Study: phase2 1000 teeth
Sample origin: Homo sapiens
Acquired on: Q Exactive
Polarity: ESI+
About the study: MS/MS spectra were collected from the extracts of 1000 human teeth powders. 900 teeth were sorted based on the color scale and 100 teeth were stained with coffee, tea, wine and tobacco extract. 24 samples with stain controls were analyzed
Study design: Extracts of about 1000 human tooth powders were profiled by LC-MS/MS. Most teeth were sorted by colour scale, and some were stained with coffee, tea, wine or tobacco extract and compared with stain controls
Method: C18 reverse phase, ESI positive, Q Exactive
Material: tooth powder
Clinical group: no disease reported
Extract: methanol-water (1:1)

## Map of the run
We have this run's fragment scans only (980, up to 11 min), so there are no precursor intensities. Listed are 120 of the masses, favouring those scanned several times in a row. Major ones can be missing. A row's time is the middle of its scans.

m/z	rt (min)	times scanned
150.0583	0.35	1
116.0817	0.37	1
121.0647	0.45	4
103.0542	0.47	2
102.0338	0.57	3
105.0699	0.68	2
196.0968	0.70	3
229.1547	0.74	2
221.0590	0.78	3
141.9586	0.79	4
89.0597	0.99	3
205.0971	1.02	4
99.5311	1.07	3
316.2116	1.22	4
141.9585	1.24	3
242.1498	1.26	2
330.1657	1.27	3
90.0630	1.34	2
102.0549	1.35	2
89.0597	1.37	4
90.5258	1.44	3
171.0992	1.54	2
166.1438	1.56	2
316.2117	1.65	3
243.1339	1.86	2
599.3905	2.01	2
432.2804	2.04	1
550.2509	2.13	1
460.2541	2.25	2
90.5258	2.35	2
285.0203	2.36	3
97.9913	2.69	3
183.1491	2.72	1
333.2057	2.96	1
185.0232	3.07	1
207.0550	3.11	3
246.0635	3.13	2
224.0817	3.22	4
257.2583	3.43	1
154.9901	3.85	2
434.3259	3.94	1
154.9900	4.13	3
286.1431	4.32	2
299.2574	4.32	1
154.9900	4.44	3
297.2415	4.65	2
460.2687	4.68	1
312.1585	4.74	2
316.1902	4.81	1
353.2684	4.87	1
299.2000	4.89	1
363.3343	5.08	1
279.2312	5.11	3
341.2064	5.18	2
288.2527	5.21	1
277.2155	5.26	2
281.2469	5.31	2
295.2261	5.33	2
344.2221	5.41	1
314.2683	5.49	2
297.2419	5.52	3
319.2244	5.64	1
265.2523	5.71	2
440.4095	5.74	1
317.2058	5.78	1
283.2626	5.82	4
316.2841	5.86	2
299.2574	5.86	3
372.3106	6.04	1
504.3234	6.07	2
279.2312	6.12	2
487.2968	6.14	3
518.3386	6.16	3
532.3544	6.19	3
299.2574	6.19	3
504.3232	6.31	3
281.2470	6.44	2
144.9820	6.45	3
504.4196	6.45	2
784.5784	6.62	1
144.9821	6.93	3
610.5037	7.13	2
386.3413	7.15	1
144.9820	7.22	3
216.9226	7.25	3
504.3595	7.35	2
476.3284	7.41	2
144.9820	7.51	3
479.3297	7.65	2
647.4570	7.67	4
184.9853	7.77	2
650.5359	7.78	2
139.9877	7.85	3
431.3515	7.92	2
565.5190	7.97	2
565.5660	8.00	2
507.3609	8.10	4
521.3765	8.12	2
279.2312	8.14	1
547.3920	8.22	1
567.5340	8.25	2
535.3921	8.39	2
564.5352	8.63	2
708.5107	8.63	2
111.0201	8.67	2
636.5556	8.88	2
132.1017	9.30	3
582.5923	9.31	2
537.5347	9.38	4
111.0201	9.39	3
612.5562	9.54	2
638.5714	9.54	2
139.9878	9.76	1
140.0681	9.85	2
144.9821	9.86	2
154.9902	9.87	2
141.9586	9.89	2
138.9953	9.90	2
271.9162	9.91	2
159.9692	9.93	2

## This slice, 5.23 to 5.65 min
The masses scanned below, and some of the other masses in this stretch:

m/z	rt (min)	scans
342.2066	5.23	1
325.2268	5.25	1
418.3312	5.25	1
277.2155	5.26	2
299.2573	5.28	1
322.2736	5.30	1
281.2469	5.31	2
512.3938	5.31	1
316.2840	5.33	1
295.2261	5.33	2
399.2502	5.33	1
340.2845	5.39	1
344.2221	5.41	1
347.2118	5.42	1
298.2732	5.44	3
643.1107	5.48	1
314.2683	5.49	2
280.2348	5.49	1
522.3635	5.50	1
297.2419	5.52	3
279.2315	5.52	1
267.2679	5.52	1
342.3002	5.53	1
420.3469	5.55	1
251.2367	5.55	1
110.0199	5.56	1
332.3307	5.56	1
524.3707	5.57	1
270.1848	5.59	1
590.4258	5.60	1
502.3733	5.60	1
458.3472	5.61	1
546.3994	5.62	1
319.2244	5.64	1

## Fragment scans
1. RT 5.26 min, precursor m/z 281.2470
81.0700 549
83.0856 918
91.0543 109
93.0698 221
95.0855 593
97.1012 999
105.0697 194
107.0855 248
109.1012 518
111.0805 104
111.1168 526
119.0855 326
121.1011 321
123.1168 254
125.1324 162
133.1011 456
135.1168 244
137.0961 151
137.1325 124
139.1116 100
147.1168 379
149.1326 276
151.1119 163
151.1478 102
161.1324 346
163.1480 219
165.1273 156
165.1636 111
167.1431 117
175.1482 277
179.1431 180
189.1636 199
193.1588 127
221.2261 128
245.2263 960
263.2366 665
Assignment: Likely formula C18H32O2 ([M+H]+, ion C18H33O2+). Likely class: Fatty Acyls.
Fragment ions: 263.2366: C18H31O+ (H2O lost) | 245.2263: C18H29+ (2 H2O lost) | 221.2261: C16H29+ (C2H4O2 lost) | 193.1588: C13H21O+ (C5H12O lost) | 179.1431: C12H19O+ | 167.1431: C11H19O+ | 165.1636: C12H21+ | 165.1273: C11H17O+ | 163.1480: C12H19+ | 151.1478: C11H19+ | 151.1119: C10H15O+ | 149.1326: C11H17+ | 147.1168: C11H15+ | 139.1116: C9H15O+ | 137.1325: C10H17+ | 137.0961: C9H13O+ | 135.1168: C10H15+ | 133.1011: C10H13+ | 125.1324: C9H17+ | 123.1168: C9H15+ | 121.1011: C9H13+ | 119.0855: C9H11+ | 111.1168: C8H15+ | 111.0805: C7H11O+ | 109.1012: C8H13+ | 107.0855: C8H11+ | 105.0697: C8H9+ | 97.1012: C7H13+ | 95.0855: C7H11+ | 93.0698: C7H9+ | 91.0543: C7H7+ | 83.0856: C6H11+ | 81.0700: C6H9+

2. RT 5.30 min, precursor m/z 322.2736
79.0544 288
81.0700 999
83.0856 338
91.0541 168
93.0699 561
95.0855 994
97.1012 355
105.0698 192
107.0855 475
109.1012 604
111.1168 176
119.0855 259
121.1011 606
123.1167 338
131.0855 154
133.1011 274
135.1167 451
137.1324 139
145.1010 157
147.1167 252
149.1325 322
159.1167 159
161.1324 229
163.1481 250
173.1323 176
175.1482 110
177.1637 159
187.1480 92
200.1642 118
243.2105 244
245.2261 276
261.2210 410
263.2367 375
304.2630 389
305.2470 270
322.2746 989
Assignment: A weak lead: NAE 18:3, C20H35NO2, [M+H]+.
Fragment ions: 322.2746: precursor | 305.2470: C20H33O2+ (NH3 lost) | 304.2630: C20H34NO+ (H2O lost) | 263.2367: C18H31O+ (C2H5NO lost) | 261.2210: C18H29O+ (C2H7NO lost) | 245.2261: C18H29+ (C2H7NO2 lost) | 243.2105: C18H27+ | 200.1642: C11H22NO2+ | 177.1637: C13H21+ | 175.1482: C13H19+ | 173.1323: C13H17+ | 163.1481: C12H19+ | 161.1324: C12H17+ | 159.1167: C12H15+ | 149.1325: C11H17+ | 147.1167: C11H15+ | 145.1010: C11H13+ | 137.1324: C10H17+ | 135.1167: C10H15+ | 133.1011: C10H13+ | 131.0855: C10H11+ | 123.1167: C9H15+ | 121.1011: C9H13+ | 119.0855: C9H11+ | 111.1168: C8H15+ | 109.1012: C8H13+ | 107.0855: C8H11+ | 105.0698: C8H9+ | 97.1012: C7H13+ | 95.0855: C7H11+ | 93.0699: C7H9+ | 91.0541: C7H7+ | 83.0856: C6H11+ | 81.0700: C6H9+ | 79.0544: C6H7+

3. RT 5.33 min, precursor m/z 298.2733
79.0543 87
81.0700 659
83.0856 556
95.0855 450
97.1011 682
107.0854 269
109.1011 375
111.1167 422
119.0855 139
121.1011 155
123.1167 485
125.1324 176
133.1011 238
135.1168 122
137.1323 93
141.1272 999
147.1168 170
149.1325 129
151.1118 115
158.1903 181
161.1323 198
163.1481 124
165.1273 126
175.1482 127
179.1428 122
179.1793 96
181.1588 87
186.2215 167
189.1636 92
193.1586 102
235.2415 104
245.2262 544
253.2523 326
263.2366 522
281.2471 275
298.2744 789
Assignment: Ion formula C18H36NO2+; adduct and structure open.
Fragment ions: 298.2744: precursor | 281.2471: C18H33O2+ (NH3 lost) | 263.2366: C18H31O+ (H2O + NH3 lost) | 253.2523: C17H33O+ (CH3NO lost) | 245.2262: C18H29+ (2 H2O + NH3 lost) | 235.2415: C17H31+ (CH5NO2 lost) | 186.2215: C12H28N+ | 181.1588: C12H21O+ | 179.1793: C13H23+ | 163.1481: C12H19+ | 161.1323: C12H17+ | 158.1903: C10H24N+ | 151.1118: C10H15O+ | 149.1325: C11H17+ | 147.1168: C11H15+ | 141.1272: C9H17O+ | 137.1323: C10H17+ | 135.1168: C10H15+ | 133.1011: C10H13+ | 125.1324: C9H17+ | 123.1167: C9H15+ | 121.1011: C9H13+ | 119.0855: C9H11+ | 111.1167: C8H15+ | 109.1011: C8H13+ | 107.0854: C8H11+ | 97.1011: C7H13+ | 95.0855: C7H11+ | 83.0856: C6H11+ | 81.0700: C6H9+ | 79.0543: C6H7+

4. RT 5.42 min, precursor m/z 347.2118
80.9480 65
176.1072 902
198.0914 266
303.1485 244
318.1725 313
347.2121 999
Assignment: Likely formula C23H26N2O ([M+H]+, ion C23H27N2O+).
Fragment ions: 347.2121: precursor | 318.1725: C21H22N2O+• | 303.1485: C20H19N2O+ (C3H8 lost) | 198.0914: C13H12NO+ | 176.1072: C11H14NO+

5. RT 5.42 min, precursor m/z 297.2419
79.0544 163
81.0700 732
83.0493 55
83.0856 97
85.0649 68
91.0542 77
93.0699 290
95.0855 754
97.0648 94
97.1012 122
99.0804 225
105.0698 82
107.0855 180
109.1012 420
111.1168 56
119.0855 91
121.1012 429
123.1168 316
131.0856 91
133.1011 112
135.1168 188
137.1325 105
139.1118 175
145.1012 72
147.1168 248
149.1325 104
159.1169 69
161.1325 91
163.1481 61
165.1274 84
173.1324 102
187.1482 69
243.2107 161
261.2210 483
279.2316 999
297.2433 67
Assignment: Ion formula C18H33O3+; adduct and structure open.
Fragment ions: 297.2433: precursor | 279.2316: C18H31O2+ (H2O lost) | 261.2210: C18H29O+ (2 H2O lost) | 243.2107: C18H27+ (3 H2O lost) | 165.1274: C11H17O+ | 163.1481: C12H19+ | 161.1325: C12H17+ | 159.1169: C12H15+ | 149.1325: C11H17+ | 147.1168: C11H15+ | 145.1012: C11H13+ | 139.1118: C9H15O+ | 137.1325: C10H17+ | 135.1168: C10H15+ | 133.1011: C10H13+ | 131.0856: C10H11+ | 123.1168: C9H15+ | 121.1012: C9H13+ | 119.0855: C9H11+ | 111.1168: C8H15+ | 109.1012: C8H13+ | 107.0855: C8H11+ | 105.0698: C8H9+ | 99.0804: C6H11O+ | 97.1012: C7H13+ | 97.0648: C6H9O+ | 95.0855: C7H11+ | 93.0699: C7H9+ | 91.0542: C7H7+ | 85.0649: C5H9O+ | 83.0856: C6H11+ | 83.0493: C5H7O+ | 81.0700: C6H9+ | 79.0544: C6H7+

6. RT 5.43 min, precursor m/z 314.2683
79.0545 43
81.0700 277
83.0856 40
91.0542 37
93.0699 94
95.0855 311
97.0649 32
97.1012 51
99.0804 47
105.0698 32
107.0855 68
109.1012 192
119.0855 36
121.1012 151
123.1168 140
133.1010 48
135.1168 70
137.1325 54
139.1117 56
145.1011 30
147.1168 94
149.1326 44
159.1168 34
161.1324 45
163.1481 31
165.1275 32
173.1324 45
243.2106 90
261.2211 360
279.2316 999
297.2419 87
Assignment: Ion formula C18H36NO3+; adduct and structure open.
Fragment ions: 297.2419: C18H33O3+ (NH3 lost) | 279.2316: C18H31O2+ (H2O + NH3 lost) | 261.2211: C18H29O+ (2 H2O + NH3 lost) | 243.2106: C18H27+ | 161.1324: C12H17+ | 149.1326: C11H17+ | 147.1168: C11H15+ | 139.1117: C9H15O+ | 137.1325: C10H17+ | 135.1168: C10H15+ | 133.1010: C10H13+ | 123.1168: C9H15+ | 121.1012: C9H13+ | 109.1012: C8H13+ | 107.0855: C8H11+ | 99.0804: C6H11O+ | 97.1012: C7H13+ | 95.0855: C7H11+ | 93.0699: C7H9+ | 83.0856: C6H11+ | 81.0700: C6H9+ | 79.0545: C6H7+

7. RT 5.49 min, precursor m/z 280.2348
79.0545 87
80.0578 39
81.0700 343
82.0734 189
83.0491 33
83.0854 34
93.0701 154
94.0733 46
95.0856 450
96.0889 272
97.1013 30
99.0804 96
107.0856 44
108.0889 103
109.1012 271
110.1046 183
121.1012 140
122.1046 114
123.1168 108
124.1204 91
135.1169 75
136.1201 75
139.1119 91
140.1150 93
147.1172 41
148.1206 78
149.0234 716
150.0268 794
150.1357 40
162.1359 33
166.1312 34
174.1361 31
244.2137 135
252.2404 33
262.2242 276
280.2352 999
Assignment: Ion formula C18H31O2+; adduct and structure open. What was isolated is the M+1 isotope of that ion.

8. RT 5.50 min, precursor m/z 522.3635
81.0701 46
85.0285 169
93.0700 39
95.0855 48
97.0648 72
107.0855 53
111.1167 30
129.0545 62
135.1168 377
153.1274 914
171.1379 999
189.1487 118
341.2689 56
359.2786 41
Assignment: [M+NH4]+ of C26H48O9; probably Rha-C10-C10, CCCCCCCC(CC(=O)O)OC(=O)CC(CCCCCCC)OC1OC(C)C(O)C(O)C1O or a near isomer.
Fragment ions: 359.2786: C20H39O5+ | 341.2689: C20H37O4+ | 189.1487: C10H21O3+ | 171.1379: C10H19O2+ | 153.1274: C10H17O+ | 135.1168: C10H15+ | 129.0545: C6H9O3+ | 107.0855: C8H11+ | 97.0648: C6H9O+ | 95.0855: C7H11+ | 85.0285: C4H5O2+ | 81.0701: C6H9+

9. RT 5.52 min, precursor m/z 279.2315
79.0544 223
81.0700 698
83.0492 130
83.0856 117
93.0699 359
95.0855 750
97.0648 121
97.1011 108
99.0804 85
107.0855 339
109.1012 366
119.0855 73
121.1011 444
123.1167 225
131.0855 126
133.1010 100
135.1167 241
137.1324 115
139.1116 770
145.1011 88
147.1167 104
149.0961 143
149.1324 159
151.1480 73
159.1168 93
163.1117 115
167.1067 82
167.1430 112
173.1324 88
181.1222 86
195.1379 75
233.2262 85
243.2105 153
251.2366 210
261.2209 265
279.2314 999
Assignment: Ion formula C18H31O2+; adduct and structure open. Likely class: Fatty Acyls.
Fragment ions: 279.2314: precursor | 261.2209: C18H29O+ (H2O lost) | 251.2366: C17H31O+ (CO lost) | 243.2105: C18H27+ (2 H2O lost) | 233.2262: C17H29+ (CH2O2 lost) | 195.1379: C12H19O2+ (C6H12 lost) | 181.1222: C11H17O2+ (C7H14 lost) | 167.1430: C11H19O+ | 167.1067: C10H15O2+ | 163.1117: C11H15O+ | 151.1480: C11H19+ | 149.1324: C11H17+ | 149.0961: C10H13O+ | 147.1167: C11H15+ | 145.1011: C11H13+ | 139.1116: C9H15O+ | 137.1324: C10H17+ | 135.1167: C10H15+ | 133.1010: C10H13+ | 131.0855: C10H11+ | 123.1167: C9H15+ | 121.1011: C9H13+ | 119.0855: C9H11+ | 109.1012: C8H13+ | 107.0855: C8H11+ | 99.0804: C6H11O+ | 97.1011: C7H13+ | 97.0648: C6H9O+ | 95.0855: C7H11+ | 93.0699: C7H9+ | 83.0856: C6H11+ | 83.0492: C5H7O+ | 81.0700: C6H9+ | 79.0544: C6H7+

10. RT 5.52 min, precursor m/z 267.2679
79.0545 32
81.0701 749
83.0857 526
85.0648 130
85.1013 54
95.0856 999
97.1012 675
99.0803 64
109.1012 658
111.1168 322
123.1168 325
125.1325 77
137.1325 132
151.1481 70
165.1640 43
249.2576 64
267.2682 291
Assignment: Ion formula C18H35O+; adduct and structure open.
Fragment ions: 267.2682: precursor | 249.2576: C18H33+ (H2O lost) | 165.1640: C12H21+ | 151.1481: C11H19+ | 137.1325: C10H17+ | 125.1325: C9H17+ | 123.1168: C9H15+ | 111.1168: C8H15+ | 109.1012: C8H13+ | 99.0803: C6H11O+ | 97.1012: C7H13+ | 95.0856: C7H11+ | 85.1013: C6H13+ | 85.0648: C5H9O+ | 83.0857: C6H11+ | 81.0701: C6H9+

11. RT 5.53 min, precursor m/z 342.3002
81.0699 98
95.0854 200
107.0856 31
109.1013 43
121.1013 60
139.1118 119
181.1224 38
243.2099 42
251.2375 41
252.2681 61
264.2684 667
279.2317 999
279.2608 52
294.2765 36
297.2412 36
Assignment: A weak lead: Cer 20:1;O2, C20H39NO3, [M+H]+.
Fragment ions: 279.2317: C18H31O2+ | 264.2684: C18H34N+ (C2H6O3 lost) | 252.2681: C17H34N+ (C3H6O3 lost) | 251.2375: C17H31O+ (C3H9NO2 lost) | 243.2099: C18H27+ | 139.1118: C9H15O+ | 121.1013: C9H13+ | 109.1013: C8H13+ | 95.0854: C7H11+ | 81.0699: C6H9+

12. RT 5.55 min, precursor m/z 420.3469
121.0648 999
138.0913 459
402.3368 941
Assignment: Level 3: related to the [M+H]+ ion of 3-hydroxyhexadecanoyl tyramine, CCCCCCCCCCCCCC(O)CC(=O)NCCc1ccc(O)cc1, with +C2H4 (+28.0313 Da). 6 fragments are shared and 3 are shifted. Likely C26H45NO3, observed as [M+H]+. Most simply C2H4 more (chain two carbons longer, or two methyls), position undetermined.
Fragment ions: 402.3368: C26H44NO2+ (H2O lost) | 138.0913: C8H12NO+ | 121.0648: C8H9O+

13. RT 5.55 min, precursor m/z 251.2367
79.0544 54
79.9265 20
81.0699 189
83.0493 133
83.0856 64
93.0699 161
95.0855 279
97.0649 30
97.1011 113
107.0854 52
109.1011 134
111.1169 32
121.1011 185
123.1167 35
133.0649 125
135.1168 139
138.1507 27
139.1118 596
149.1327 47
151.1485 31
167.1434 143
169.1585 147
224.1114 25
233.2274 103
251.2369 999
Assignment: Ion formula C17H31O+; adduct and structure open.
Fragment ions: 251.2369: precursor | 233.2274: C17H29+ (H2O lost) | 169.1585: C11H21O+ (C6H10 lost) | 167.1434: C11H19O+ (C6H12 lost) | 151.1485: C11H19+ | 149.1327: C11H17+ | 139.1118: C9H15O+ | 135.1168: C10H15+ | 123.1167: C9H15+ | 121.1011: C9H13+ | 111.1169: C8H15+ | 109.1011: C8H13+ | 107.0854: C8H11+ | 97.1011: C7H13+ | 97.0649: C6H9O+ | 95.0855: C7H11+ | 93.0699: C7H9+ | 83.0856: C6H11+ | 83.0493: C5H7O+ | 81.0699: C6H9+ | 79.0544: C6H7+

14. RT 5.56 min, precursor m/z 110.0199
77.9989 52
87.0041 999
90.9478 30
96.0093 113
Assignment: Reads as inorganic or metal-containing ion.

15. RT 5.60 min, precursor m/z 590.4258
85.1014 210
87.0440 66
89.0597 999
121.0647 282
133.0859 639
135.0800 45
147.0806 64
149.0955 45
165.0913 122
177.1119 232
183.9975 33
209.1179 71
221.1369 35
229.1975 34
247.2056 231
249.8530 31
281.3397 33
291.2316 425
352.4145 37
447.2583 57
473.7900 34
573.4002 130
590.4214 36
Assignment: Tentatively CCCCCCCCCc1ccc(OCCOCCOCCOCCOCCOCCOCCOCCO)cc1 or a related isomer (C31H56O9, [M+NH4]+).
Chance of each structure for C31H56O9 [M+NH4]+: CCCCCCCCCc1ccc(OCCOCCOCCOCCOCCOCCOCCOCCO)cc1 30% | CCCCCCC(C)(C)c1ccc(OCCOCCOCCOCCOCCOCCOCCOCCO)cc1 20% | other 50%
Fragment ions: 590.4214: precursor | 573.4002: C31H57O9+ (NH3 lost) | 447.2583: C22H39O9+ | 291.2316: C19H31O2+ | 247.2056: C17H27O+ | 209.1179: C12H17O3+ | 165.0913: C10H13O2+ | 149.0955: C10H13O+ | 147.0806: C10H11O+ | 135.0800: C9H11O+ | 121.0647: C8H9O+ | 87.0440: C4H7O2+ | 85.1014: C6H13+

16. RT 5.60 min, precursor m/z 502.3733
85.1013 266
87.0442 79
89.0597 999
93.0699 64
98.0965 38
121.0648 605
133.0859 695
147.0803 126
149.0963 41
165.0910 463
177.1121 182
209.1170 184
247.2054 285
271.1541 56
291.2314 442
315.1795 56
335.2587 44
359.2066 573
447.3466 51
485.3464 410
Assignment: Likely formula C27H48O7 ([M+NH4]+, ion C27H52NO7+).
Chance of each structure for C27H48O7 [M+NH4]+: CCCCCCC(C)(C)c1ccc(OCCOCCOCCOCCOCCOCCO)cc1 21% | CCCCCCCCCc1ccc(OCCOCCOCCOCCOCCOCCO)cc1 14% | other 65%
Fragment ions: 485.3464: C27H49O7+ (NH3 lost) | 359.2066: C18H31O7+ | 315.1795: C16H27O6+ | 271.1541: C14H23O5+ | 247.2054: C17H27O+ | 209.1170: C12H17O3+ | 165.0910: C10H13O2+ | 149.0963: C10H13O+ | 147.0803: C10H11O+ | 121.0648: C8H9O+ | 93.0699: C7H9+ | 87.0442: C4H7O2+ | 85.1013: C6H13+

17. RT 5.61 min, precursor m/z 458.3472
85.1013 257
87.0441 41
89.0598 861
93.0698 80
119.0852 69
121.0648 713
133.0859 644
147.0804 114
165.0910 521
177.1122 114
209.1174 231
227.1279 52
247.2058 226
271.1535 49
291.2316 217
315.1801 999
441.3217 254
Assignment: Likely formula C25H44O6 ([M+NH4]+, ion C25H48NO6+).
Chance of each structure for C25H44O6 [M+NH4]+: CCCCCCC(C)(C)c1ccc(OCCOCCOCCOCCOCCO)cc1 28% | CCCCCCCCCc1ccc(OCCOCCOCCOCCOCCO)cc1 14% | other 58%
Fragment ions: 441.3217: C25H45O6+ (NH3 lost) | 315.1801: C16H27O6+ | 271.1535: C14H23O5+ | 247.2058: C17H27O+ | 227.1279: C12H19O4+ | 209.1174: C12H17O3+ | 165.0910: C10H13O2+ | 147.0804: C10H11O+ | 121.0648: C8H9O+ | 119.0852: C9H11+ | 93.0698: C7H9+ | 87.0441: C4H7O2+ | 85.1013: C6H13+

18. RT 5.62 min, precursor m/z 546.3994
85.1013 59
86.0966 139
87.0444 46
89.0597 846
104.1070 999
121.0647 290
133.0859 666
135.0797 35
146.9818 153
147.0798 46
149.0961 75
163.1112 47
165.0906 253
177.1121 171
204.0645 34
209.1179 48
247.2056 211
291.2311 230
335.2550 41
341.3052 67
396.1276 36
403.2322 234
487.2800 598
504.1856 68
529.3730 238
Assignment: Ion formula C29H56NO8+; adduct and structure open. This scan alone may not settle the call.
Fragment ions: 529.3730: C29H53O8+ (NH3 lost) | 403.2322: C20H35O8+ | 341.3052: C21H41O3+ | 291.2311: C19H31O2+ | 247.2056: C17H27O+ | 209.1179: C12H17O3+ | 165.0906: C10H13O2+ | 163.1112: C11H15O+ | 149.0961: C10H13O+ | 147.0798: C10H11O+ | 121.0647: C8H9O+ | 87.0444: C4H7O2+ | 85.1013: C6H13+

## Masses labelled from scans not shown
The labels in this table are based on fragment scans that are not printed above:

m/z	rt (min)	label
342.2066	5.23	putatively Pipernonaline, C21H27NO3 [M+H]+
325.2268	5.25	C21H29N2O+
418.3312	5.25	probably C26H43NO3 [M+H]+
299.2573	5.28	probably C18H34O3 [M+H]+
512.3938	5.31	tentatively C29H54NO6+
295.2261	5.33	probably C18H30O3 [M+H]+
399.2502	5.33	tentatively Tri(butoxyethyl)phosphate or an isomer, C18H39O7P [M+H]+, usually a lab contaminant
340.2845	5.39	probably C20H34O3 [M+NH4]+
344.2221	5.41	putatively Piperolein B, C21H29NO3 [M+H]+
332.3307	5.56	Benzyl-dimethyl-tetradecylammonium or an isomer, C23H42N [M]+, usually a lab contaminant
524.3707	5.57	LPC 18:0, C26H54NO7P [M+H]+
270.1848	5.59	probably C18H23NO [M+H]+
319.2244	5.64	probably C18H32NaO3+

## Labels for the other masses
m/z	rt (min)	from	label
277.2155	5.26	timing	probably [M+H-H2O]+ of the molecule that gives 295.2261 (C18H30O3)
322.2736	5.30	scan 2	tentatively NAE 18:3, C20H35NO2 [M+H]+
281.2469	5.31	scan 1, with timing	probably [M+H-H2O]+ of the molecule that gives 299.2573 (C18H34O3)
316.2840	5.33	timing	probably [M+NH4]+ of the molecule that gives 299.2573 (C18H34O3)
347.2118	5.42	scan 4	probably C23H26N2O [M+H]+
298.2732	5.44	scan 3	C18H36NO2+
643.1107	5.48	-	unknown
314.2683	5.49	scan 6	C18H36NO3+
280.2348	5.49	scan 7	perhaps an isotope peak of C18H31O2+
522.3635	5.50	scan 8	likely Rha-C10-C10 or an isomer, C26H48O9 [M+NH4]+
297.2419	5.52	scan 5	C18H33O3+
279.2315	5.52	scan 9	C18H31O2+
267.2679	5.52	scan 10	C18H35O+
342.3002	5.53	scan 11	tentatively Cer 20:1;O2, C20H39NO3 [M+H]+
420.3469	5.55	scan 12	probably C26H45NO3 [M+H]+
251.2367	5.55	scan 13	C17H31O+
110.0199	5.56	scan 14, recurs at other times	probably an inorganic or metal-containing ion (perhaps background, or a peak's tail)
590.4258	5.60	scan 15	tentatively CCCCCCCCCc1ccc(OCCOCCOCCOCCOCCOCCOCCOCCO)cc1 or an isomer, C31H56O9 [M+NH4]+, usually a lab contaminant
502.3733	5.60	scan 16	probably C27H48O7 [M+NH4]+
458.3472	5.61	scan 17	probably C25H44O6 [M+NH4]+
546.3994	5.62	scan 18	probably C29H56NO8+

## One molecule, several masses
- At 5.28 min, 3 masses probably come from one molecule, C18H34O3: 299.2573 [M+H]+, 316.2840 [M+NH4]+ and 281.2469 [M+H-H2O]+.
- At 5.33 min, 2 masses probably come from one molecule, C18H30O3: 295.2261 [M+H]+ and 277.2155 [M+H-H2O]+.